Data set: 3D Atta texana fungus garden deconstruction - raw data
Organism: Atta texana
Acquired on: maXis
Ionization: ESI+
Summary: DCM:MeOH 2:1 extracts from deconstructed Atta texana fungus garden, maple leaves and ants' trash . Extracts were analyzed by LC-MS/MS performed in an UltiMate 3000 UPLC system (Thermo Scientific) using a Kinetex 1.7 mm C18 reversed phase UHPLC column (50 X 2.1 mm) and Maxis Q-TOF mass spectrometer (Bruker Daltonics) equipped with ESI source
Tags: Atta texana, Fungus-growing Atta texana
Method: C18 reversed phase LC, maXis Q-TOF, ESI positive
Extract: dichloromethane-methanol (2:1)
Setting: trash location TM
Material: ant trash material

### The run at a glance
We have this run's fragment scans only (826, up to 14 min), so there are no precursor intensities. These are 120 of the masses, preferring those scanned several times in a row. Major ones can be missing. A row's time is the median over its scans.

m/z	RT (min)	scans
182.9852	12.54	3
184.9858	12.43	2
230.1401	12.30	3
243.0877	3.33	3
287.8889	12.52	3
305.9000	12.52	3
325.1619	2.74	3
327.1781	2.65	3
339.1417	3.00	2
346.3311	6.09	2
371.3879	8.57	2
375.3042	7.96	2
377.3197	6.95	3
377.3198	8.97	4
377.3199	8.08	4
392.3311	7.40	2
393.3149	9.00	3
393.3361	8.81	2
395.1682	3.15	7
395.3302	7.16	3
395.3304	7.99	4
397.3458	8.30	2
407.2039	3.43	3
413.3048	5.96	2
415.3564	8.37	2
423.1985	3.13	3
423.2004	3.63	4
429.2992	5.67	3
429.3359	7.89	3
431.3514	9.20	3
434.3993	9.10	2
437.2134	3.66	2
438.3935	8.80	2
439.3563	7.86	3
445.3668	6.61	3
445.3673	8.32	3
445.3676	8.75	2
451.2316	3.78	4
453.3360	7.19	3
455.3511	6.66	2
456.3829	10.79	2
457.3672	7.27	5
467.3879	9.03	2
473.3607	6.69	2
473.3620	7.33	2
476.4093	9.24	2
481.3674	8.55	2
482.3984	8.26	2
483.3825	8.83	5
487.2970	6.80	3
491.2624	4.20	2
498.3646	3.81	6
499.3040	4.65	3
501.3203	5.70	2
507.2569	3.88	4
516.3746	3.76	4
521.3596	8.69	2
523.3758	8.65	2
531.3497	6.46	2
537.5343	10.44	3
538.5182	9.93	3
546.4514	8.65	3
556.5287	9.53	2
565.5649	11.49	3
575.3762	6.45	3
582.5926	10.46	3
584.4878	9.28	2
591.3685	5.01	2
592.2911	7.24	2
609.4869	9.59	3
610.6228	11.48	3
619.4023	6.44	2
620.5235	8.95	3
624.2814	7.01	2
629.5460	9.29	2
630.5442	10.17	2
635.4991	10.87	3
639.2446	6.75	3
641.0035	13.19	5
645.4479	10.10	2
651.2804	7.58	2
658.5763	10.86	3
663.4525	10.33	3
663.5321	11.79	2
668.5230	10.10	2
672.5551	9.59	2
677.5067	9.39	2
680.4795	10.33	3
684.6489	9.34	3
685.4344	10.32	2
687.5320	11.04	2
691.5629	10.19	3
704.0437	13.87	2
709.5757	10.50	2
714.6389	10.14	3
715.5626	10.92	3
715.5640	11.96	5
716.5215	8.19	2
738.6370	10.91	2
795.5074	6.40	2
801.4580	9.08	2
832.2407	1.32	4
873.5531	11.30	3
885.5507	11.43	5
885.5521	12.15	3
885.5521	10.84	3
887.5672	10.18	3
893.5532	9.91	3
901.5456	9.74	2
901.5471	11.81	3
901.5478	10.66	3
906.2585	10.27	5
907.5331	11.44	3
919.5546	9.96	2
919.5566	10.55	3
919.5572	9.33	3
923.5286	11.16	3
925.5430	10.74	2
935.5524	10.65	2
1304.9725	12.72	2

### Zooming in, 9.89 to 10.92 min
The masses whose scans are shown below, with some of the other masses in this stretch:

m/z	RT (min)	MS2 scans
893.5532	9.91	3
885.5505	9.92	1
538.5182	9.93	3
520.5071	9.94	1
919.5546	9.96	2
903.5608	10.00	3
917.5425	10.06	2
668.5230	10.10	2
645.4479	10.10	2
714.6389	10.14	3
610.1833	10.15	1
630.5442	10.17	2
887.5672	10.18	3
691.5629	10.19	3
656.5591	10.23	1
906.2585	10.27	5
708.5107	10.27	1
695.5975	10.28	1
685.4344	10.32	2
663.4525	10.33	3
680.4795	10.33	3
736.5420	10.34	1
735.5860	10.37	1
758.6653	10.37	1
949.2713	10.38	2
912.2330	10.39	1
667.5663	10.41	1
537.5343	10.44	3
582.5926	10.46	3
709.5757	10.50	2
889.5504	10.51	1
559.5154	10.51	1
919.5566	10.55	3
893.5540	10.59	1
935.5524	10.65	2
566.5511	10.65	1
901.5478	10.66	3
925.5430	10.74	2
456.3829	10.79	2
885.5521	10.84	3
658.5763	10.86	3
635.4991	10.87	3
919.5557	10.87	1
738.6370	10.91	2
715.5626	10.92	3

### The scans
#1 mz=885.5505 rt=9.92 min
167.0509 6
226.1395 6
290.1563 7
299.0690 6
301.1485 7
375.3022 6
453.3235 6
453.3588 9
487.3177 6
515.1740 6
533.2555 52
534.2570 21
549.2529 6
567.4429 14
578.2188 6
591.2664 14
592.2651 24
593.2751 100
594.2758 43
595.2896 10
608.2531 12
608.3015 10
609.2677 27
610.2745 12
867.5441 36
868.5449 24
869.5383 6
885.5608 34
Tentative composition C55H73N4O6+. This scan alone may not settle the call. (p = 0.82).
Annotated peaks: m/z 885.5608 C55H73N4O6+ precursor; m/z 868.5449 C55H72N4O5+•; m/z 867.5441 C55H71N4O5+ (H2O lost); m/z 609.2677 C35H37N4O6+; m/z 608.3015 C38H42NO6+; m/z 595.2896 C35H39N4O5+; m/z 593.2751 C35H37N4O5+; m/z 592.2651 C35H36N4O5+•; m/z 533.2555 C33H33N4O3+; m/z 375.3022 C23H39N2O2+; m/z 299.0690 C20H11O3+; m/z 226.1395 C7H20N3O5+

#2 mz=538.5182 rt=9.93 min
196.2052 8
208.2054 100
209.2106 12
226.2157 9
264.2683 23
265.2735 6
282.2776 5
Tentatively the lipid Cer 34:1;O2 (C34H67NO3, [M+H]+). (p = 0.67).
Annotated peaks: m/z 282.2776 C18H36NO+; m/z 264.2683 C18H34N+; m/z 226.2157 C14H28NO+; m/z 208.2054 C14H26N+; m/z 196.2052 C13H26N+

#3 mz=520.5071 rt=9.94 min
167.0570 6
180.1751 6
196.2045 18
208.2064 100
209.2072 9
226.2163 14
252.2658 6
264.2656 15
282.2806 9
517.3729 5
Comes out with scan 2, and together they fit one molecule, C34H67NO3, as [M+H]+ there and [M+H-H2O]+ here. That would make the ion C34H66NO2+.
Annotated peaks: m/z 226.2163 C14H28NO+; m/z 208.2064 C14H26N+; m/z 180.1751 C12H22N+

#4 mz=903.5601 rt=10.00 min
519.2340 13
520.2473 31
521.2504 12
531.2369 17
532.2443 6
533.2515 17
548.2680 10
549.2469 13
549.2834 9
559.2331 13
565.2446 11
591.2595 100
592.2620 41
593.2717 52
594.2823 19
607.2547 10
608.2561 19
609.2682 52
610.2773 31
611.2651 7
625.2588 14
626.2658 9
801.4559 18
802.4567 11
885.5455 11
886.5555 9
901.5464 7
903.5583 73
Likely formula C55H74N4O7 ([M+H]+, ion C55H75N4O7+). (p = 0.85). Likely class: Tetrapyrroles and derivatives.
Annotated peaks: m/z 903.5583 C55H75N4O7+ precursor; m/z 802.4567 C50H62N2O7+•; m/z 801.4559 C49H61N4O6+; m/z 610.2773 C37H40NO7+; m/z 609.2682 C35H37N4O6+; m/z 607.2547 C35H35N4O6+; m/z 594.2823 C37H40NO6+; m/z 591.2595 C35H35N4O5+; m/z 565.2446 C33H33N4O5+; m/z 559.2331 C34H31N4O4+; m/z 548.2680 C35H36N2O4+•; m/z 532.2443 C30H34N3O6+; m/z 520.2473 C34H34NO4+; m/z 519.2340 C29H33N3O6+•

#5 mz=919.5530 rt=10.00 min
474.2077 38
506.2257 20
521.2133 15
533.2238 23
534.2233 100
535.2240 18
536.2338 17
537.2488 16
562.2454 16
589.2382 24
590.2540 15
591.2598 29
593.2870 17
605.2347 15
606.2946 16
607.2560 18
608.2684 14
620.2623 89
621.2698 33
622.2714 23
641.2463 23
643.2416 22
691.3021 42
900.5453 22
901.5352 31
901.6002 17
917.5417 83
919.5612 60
Tentative composition C55H75N4O8+. This scan alone may not settle the call. (p = 0.68).
Annotated peaks: m/z 919.5612 C55H75N4O8+ precursor; m/z 691.3021 C41H43N2O8+; m/z 621.2698 C36H37N4O6+; m/z 620.2623 C38H38NO7+; m/z 607.2560 C35H35N4O6+; m/z 606.2946 C37H40N3O5+; m/z 591.2598 C35H35N4O5+; m/z 590.2540 C37H36NO6+; m/z 589.2382 C32H35N3O8+•; m/z 534.2233 C29H32N3O7+; m/z 521.2133 C28H31N3O7+•; m/z 506.2257 C28H32N3O6+; m/z 474.2077 C32H28NO3+

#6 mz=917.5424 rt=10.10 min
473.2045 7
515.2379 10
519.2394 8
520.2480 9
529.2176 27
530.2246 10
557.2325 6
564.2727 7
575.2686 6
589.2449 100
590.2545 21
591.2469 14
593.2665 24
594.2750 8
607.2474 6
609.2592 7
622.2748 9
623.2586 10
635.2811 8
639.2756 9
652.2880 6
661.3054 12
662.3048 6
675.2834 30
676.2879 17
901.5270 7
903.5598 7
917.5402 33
Likely formula C55H72N4O8 ([M+H]+, ion C55H73N4O8+). This scan alone may not settle the call. (p = 0.73).
Annotated peaks: m/z 917.5402 C55H73N4O8+ precursor; m/z 676.2879 C41H42NO8+; m/z 675.2834 C39H39N4O7+; m/z 661.3054 C41H43NO7+•; m/z 652.2880 C39H42NO8+; m/z 609.2592 C36H37N2O7+; m/z 593.2665 C36H37N2O6+; m/z 590.2545 C37H36NO6+; m/z 589.2449 C35H33N4O5+; m/z 557.2325 C37H33O5+; m/z 529.2176 C30H31N3O6+•; m/z 520.2480 C34H34NO4+; m/z 515.2379 C27H35N2O8+

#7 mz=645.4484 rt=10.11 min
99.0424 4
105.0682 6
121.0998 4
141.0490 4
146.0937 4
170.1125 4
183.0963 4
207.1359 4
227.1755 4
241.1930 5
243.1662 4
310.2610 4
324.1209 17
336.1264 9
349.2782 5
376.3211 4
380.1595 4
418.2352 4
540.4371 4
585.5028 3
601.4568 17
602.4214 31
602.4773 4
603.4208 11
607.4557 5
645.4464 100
Tentative composition C40H62NaO5+. Another ion of the same compound would help confirm this.

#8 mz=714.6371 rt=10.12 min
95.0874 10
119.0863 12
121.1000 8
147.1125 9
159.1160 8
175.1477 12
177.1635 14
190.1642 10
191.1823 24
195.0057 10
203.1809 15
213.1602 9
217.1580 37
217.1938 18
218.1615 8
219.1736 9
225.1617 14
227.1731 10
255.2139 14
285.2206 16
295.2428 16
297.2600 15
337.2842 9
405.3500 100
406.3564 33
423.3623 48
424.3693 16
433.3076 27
Likely formula C46H80O4 ([M+NH4]+, ion C46H84NO4+). Much of the strong signal is not assigned to this ion.

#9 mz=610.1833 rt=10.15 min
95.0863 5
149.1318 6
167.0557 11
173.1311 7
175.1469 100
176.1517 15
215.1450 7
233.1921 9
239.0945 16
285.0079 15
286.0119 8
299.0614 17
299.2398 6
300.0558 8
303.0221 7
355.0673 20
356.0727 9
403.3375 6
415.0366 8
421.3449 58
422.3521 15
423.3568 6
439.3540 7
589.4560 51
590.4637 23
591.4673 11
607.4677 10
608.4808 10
Reads as siloxane background ion. This scan alone may not settle the call. (p = 0.93)

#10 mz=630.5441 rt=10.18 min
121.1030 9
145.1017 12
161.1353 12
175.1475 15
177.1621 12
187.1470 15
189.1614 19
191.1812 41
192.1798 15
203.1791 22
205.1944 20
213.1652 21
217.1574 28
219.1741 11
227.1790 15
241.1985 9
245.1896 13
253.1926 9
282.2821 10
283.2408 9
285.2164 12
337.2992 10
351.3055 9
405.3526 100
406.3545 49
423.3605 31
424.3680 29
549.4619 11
Likely formula C40H68O4 ([M+NH4]+, ion C40H72NO4+).

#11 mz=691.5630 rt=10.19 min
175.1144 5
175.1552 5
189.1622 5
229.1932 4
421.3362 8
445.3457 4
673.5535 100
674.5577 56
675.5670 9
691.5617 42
Reads as inorganic or metal-containing ion. (p = 0.80)

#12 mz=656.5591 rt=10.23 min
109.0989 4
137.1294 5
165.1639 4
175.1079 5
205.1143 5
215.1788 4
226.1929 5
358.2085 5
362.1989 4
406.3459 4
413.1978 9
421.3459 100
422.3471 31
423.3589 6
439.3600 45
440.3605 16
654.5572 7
The ion is C42H74NO4+. This scan alone may not settle the call. Much of the strong signal is not assigned to this ion.

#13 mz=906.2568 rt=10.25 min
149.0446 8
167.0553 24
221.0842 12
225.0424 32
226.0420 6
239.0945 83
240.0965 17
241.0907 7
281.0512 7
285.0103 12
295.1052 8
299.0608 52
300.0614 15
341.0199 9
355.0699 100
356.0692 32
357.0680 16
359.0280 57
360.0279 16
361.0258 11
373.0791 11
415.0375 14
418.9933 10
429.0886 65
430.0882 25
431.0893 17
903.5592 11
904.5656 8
Reads as siloxane background ion. (p = 0.95)

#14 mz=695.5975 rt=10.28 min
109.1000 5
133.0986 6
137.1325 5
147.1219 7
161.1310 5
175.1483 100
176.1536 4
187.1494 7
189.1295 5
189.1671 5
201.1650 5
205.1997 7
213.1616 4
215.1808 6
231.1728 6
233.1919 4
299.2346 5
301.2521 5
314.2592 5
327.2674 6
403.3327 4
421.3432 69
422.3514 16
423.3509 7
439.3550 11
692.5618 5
Tentative composition C46H79O4+. This scan alone may not settle the call. (p = 0.89).
Annotated peaks: m/z 439.3550 C30H47O2+; m/z 327.2674 C23H35O+; m/z 301.2521 C21H33O+; m/z 175.1483 C13H19+; m/z 137.1325 C10H17+

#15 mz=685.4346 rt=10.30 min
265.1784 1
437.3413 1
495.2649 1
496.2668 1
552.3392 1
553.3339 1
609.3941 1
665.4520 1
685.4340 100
Tentative composition C42H63NaO4P+. Another ion of the same compound would help confirm this.

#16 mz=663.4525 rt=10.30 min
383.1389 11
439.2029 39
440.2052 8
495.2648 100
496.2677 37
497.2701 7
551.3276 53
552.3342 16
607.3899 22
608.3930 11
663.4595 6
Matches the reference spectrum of Tris(2,4-di-tert-butylphenyl)phosphate. Formula C42H63O4P, ion [M+H]+, structure CC(C)(C)c1ccc(OP(=O)(Oc2ccc(C(C)(C)C)cc2C(C)(C)C)Oc2ccc(C(C)(C)C)cc2C(C)(C)C)c(C(C)(C)C)c1. Stereochemistry is not determined. Compound class: Organic phosphoric acids and derivatives.
Annotated peaks: m/z 663.4595 C42H64O4P+ precursor; m/z 607.3899 C38H56O4P+ (C4H8 lost); m/z 552.3342 C34H49O4P+•; m/z 551.3276 C34H48O4P+; m/z 495.2648 C30H40O4P+; m/z 439.2029 C26H32O4P+; m/z 383.1389 C22H24O4P+

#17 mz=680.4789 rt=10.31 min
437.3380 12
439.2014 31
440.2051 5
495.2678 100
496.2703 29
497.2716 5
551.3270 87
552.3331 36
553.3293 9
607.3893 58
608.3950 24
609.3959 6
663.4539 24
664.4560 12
Appears at about the same time as scan 16, and together they fit one molecule, C42H63O4P, as [M+H]+ there and [M+NH4]+ here. [M+NH4]+ of C42H63O4P, probably Tris(2,4-di-tert-butylphenyl)phosphate, CC(C)(C)c1ccc(OP(=O)(Oc2ccc(C(C)(C)C)cc2C(C)(C)C)Oc2ccc(C(C)(C)C)cc2C(C)(C)C)c(C(C)(C)C)c1. (p = 0.80). Likely class: Organic phosphoric acids and derivatives.
Annotated peaks: m/z 663.4539 C42H64O4P+ (NH3 lost); m/z 607.3893 C38H56O4P+ (C4H11N lost); m/z 551.3270 C34H48O4P+; m/z 495.2678 C30H40O4P+; m/z 439.2014 C26H32O4P+
Structure candidates for C42H63O4P [M+NH4]+, most likely first: 0.80 Tris(2,4-di-tert-butylphenyl)phosphate, CC(C)(C)c1ccc(OP(=O)(Oc2ccc(C(C)(C)C)cc2C(C)(C)C)Oc2ccc(C(C)(C)C)cc2C(C)(C)C)c(C(C)(C)C)c1; 0.20 none of these

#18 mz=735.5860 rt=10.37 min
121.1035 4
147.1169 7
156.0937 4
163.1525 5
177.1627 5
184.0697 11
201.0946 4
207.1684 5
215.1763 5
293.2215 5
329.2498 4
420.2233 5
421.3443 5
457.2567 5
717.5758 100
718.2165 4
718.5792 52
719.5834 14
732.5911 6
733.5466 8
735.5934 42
Tentative composition C46H80NaO5+. This scan alone may not settle the call. (p = 0.69).
Annotated peaks: m/z 735.5934 C46H80NaO5+ precursor; m/z 717.5758 C46H78NaO4+ (H2O lost); m/z 177.1627 C13H21+; m/z 147.1169 C11H15+

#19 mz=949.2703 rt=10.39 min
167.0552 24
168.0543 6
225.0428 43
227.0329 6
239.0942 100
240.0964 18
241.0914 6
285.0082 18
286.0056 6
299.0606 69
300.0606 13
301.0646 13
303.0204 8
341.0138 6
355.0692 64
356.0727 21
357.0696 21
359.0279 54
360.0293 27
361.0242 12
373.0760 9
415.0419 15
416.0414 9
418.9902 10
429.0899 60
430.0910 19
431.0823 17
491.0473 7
Reads as siloxane background ion. (p = 0.95)

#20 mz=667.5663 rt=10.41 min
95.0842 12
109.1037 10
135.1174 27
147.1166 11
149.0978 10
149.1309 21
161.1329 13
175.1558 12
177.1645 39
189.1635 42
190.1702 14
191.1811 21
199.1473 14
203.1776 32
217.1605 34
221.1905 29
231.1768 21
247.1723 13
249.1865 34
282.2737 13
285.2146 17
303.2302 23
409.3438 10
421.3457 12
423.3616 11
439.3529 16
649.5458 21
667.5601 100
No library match. Formula: undetermined. Small ions: 161.1329 C12H17+, 147.1166 C11H15+, 135.1174 C10H15+.

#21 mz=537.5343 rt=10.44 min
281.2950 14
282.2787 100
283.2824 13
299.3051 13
[M+H]+ of C34H68N2O2; a weak lead is N-[2-(hexadecanoylamino)ethyl]hexadecanamide, CCCCCCCCCCCCCCCC(=O)NCCNC(=O)CCCCCCCCCCCCCCC or something close to it. (p = 0.68). Likely class: Fatty Acyls.
Annotated peaks: m/z 299.3051 C18H39N2O+; m/z 282.2787 C18H36NO+; m/z 281.2950 C18H37N2+

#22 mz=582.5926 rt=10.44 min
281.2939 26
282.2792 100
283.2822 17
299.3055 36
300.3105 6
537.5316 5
Likely N-[2-(hexadecanoylamino)ethyl]octadecanamide, CCCCCCCCCCCCCCCCCC(=O)NCCNC(=O)CCCCCCCCCCCCCCC or a close isomer (C36H72N2O2, [M+NH4]+). (p = 0.71).
Annotated peaks: m/z 299.3055 C18H39N2O+; m/z 282.2792 C18H36NO+; m/z 281.2939 C18H37N2+

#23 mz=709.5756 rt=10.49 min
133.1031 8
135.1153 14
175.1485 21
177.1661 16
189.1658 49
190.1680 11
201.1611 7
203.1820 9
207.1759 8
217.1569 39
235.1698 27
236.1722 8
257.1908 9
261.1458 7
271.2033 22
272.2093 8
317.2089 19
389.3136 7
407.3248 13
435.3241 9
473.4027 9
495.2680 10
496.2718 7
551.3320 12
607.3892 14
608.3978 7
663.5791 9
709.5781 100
Tentative composition C46H77O5+. This scan alone may not settle the call.

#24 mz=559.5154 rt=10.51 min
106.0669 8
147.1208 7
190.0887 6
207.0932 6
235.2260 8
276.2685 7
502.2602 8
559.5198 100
Comes out with scan 21, and the two masses fit one molecule, C34H68N2O2, as [M+H]+ there and [M+Na]+ here. So this ion is probably C34H68N2NaO2+.

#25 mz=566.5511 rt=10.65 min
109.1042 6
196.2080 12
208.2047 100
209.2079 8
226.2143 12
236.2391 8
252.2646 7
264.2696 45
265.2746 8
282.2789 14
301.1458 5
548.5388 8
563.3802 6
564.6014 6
Lipid: Cer 36:1;O2 (C36H71NO3, [M+H]+).
Annotated peaks: m/z 548.5388 C36H70NO2+ (H2O lost); m/z 282.2789 C18H36NO+; m/z 264.2696 C18H34N+

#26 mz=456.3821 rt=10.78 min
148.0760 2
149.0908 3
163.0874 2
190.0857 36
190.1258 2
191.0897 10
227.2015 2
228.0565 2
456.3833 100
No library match. Candidate ion formulas, none certain: C30H50NO2+ 0.53. Top candidate: [M+H]+ of C30H49NO2. Under C30H50NO2+: fragment formulas: 227.2015 C14H27O2+, 190.0857 C11H12NO2+, 148.0760 C9H10NO+.

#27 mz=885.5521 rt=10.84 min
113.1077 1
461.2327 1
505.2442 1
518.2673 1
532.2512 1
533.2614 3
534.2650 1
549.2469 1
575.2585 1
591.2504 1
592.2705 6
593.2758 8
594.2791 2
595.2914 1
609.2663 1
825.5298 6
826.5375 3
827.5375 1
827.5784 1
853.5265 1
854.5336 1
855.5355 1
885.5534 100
Tentative composition C55H73N4O6+. This scan alone may not settle the call. (p = 0.82).
Annotated peaks: m/z 885.5534 C55H73N4O6+ precursor; m/z 853.5265 C54H69N4O5+ (CH4O lost); m/z 827.5375 C54H71N2O5+ (CH2N2O lost); m/z 825.5298 C53H69N4O4+ (C2H4O2 lost); m/z 595.2914 C35H39N4O5+; m/z 593.2758 C35H37N4O5+; m/z 592.2705 C37H38NO6+; m/z 591.2504 C36H35N2O6+; m/z 549.2469 C33H33N4O4+; m/z 533.2614 C31H37N2O6+; m/z 518.2673 C35H36NO3+; m/z 505.2442 C28H33N4O5+; m/z 113.1077 C6H13N2+

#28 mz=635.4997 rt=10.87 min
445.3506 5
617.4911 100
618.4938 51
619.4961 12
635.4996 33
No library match. Candidate ion formulas, none certain: C37H67N2O6+ 0.75. Top candidate: [M+H]+ of C37H66N2O6. Under C37H67N2O6+: fragments: 617.4911 C37H65N2O5+, 445.3506 C25H49O6+. Mass differences fit H2O to 617.4911.

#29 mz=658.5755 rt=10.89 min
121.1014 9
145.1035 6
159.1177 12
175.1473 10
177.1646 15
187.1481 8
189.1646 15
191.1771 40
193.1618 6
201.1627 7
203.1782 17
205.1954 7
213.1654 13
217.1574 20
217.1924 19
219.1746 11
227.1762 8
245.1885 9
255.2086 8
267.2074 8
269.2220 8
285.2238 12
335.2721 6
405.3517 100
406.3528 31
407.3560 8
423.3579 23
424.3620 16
Tentative composition C42H76NO4+. This scan alone may not settle the call. Much of the strong signal is not assigned to this ion.

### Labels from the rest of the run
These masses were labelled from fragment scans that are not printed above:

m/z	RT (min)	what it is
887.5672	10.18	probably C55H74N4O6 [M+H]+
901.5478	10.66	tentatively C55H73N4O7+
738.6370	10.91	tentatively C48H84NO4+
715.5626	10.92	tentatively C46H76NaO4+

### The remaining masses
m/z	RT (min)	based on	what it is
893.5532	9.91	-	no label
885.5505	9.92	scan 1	tentatively C55H73N4O6+
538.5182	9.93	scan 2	tentatively Cer 34:1;O2, C34H67NO3 [M+H]+
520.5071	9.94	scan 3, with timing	probably [M+H-H2O]+ of the molecule that gives 538.5182 (tentatively Cer 34:1;O2)
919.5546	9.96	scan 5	tentatively C55H75N4O8+
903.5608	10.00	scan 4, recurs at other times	probably C55H74N4O7 [M+H]+ (perhaps background, or a peak's tail)
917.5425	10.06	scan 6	probably C55H72N4O8 [M+H]+
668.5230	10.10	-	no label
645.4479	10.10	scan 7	tentatively C40H62NaO5+
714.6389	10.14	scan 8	probably C46H80O4 [M+NH4]+ (the spectrum may be mixed)
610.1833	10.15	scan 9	probably a siloxane background ion
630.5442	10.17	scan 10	probably C40H68O4 [M+NH4]+
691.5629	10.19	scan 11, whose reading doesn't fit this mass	no label
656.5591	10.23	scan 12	probably C42H74NO4+ (the spectrum may be mixed)
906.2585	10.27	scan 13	probably a siloxane background ion
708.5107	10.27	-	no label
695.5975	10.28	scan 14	tentatively C46H79O4+
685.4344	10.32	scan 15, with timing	probably [M+Na]+ of the molecule that gives 663.4525 (putatively Tris(2,4-di-tert-butylphenyl)phosphate), usually a lab contaminant
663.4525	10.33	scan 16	putatively Tris(2,4-di-tert-butylphenyl)phosphate, C42H63O4P [M+H]+, usually a lab contaminant
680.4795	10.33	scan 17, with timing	probably [M+NH4]+ of the molecule that gives 663.4525 (putatively Tris(2,4-di-tert-butylphenyl)phosphate), usually a lab contaminant
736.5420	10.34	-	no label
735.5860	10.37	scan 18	tentatively C46H80NaO5+
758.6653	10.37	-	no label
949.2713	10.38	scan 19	probably a siloxane background ion
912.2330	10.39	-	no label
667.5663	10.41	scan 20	no label
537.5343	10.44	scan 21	tentatively N-[2-(hexadecanoylamino)ethyl]hexadecanamide or an isomer, C34H68N2O2 [M+H]+, usually a lab contaminant
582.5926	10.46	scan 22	likely N-[2-(hexadecanoylamino)ethyl]octadecanamide or an isomer, C36H72N2O2 [M+NH4]+, usually a lab contaminant
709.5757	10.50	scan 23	tentatively C46H77O5+
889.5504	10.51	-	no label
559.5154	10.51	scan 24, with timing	probably [M+Na]+ of the molecule that gives 537.5343 (tentatively N-[2-(hexadecanoylamino)ethyl]hexadecanamide or an isomer), usually a lab contaminant
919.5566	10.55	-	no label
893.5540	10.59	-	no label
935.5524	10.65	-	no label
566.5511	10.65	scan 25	Cer 36:1;O2, C36H71NO3 [M+H]+
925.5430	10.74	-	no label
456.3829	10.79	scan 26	no label
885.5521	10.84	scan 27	tentatively C55H73N4O6+
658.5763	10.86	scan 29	tentatively C42H76NO4+ (the spectrum may be mixed)
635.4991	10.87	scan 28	no label
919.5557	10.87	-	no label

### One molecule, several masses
- At 9.93 min, 2 masses probably come from one molecule, tentatively Cer 34:1;O2 (C34H67NO3): 538.5182 [M+H]+ and 520.5071 [M+H-H2O]+.
- At 10.33 min, 3 masses probably come from one molecule, putatively Tris(2,4-di-tert-butylphenyl)phosphate (C42H63O4P), usually a lab contaminant: 663.4525 [M+H]+, 685.4344 [M+Na]+ and 680.4795 [M+NH4]+.
- At 10.44 min, 2 masses probably come from one molecule, tentatively N-[2-(hexadecanoylamino)ethyl]hexadecanamide or an isomer (C34H68N2O2), usually a lab contaminant: 537.5343 [M+H]+ and 559.5154 [M+Na]+.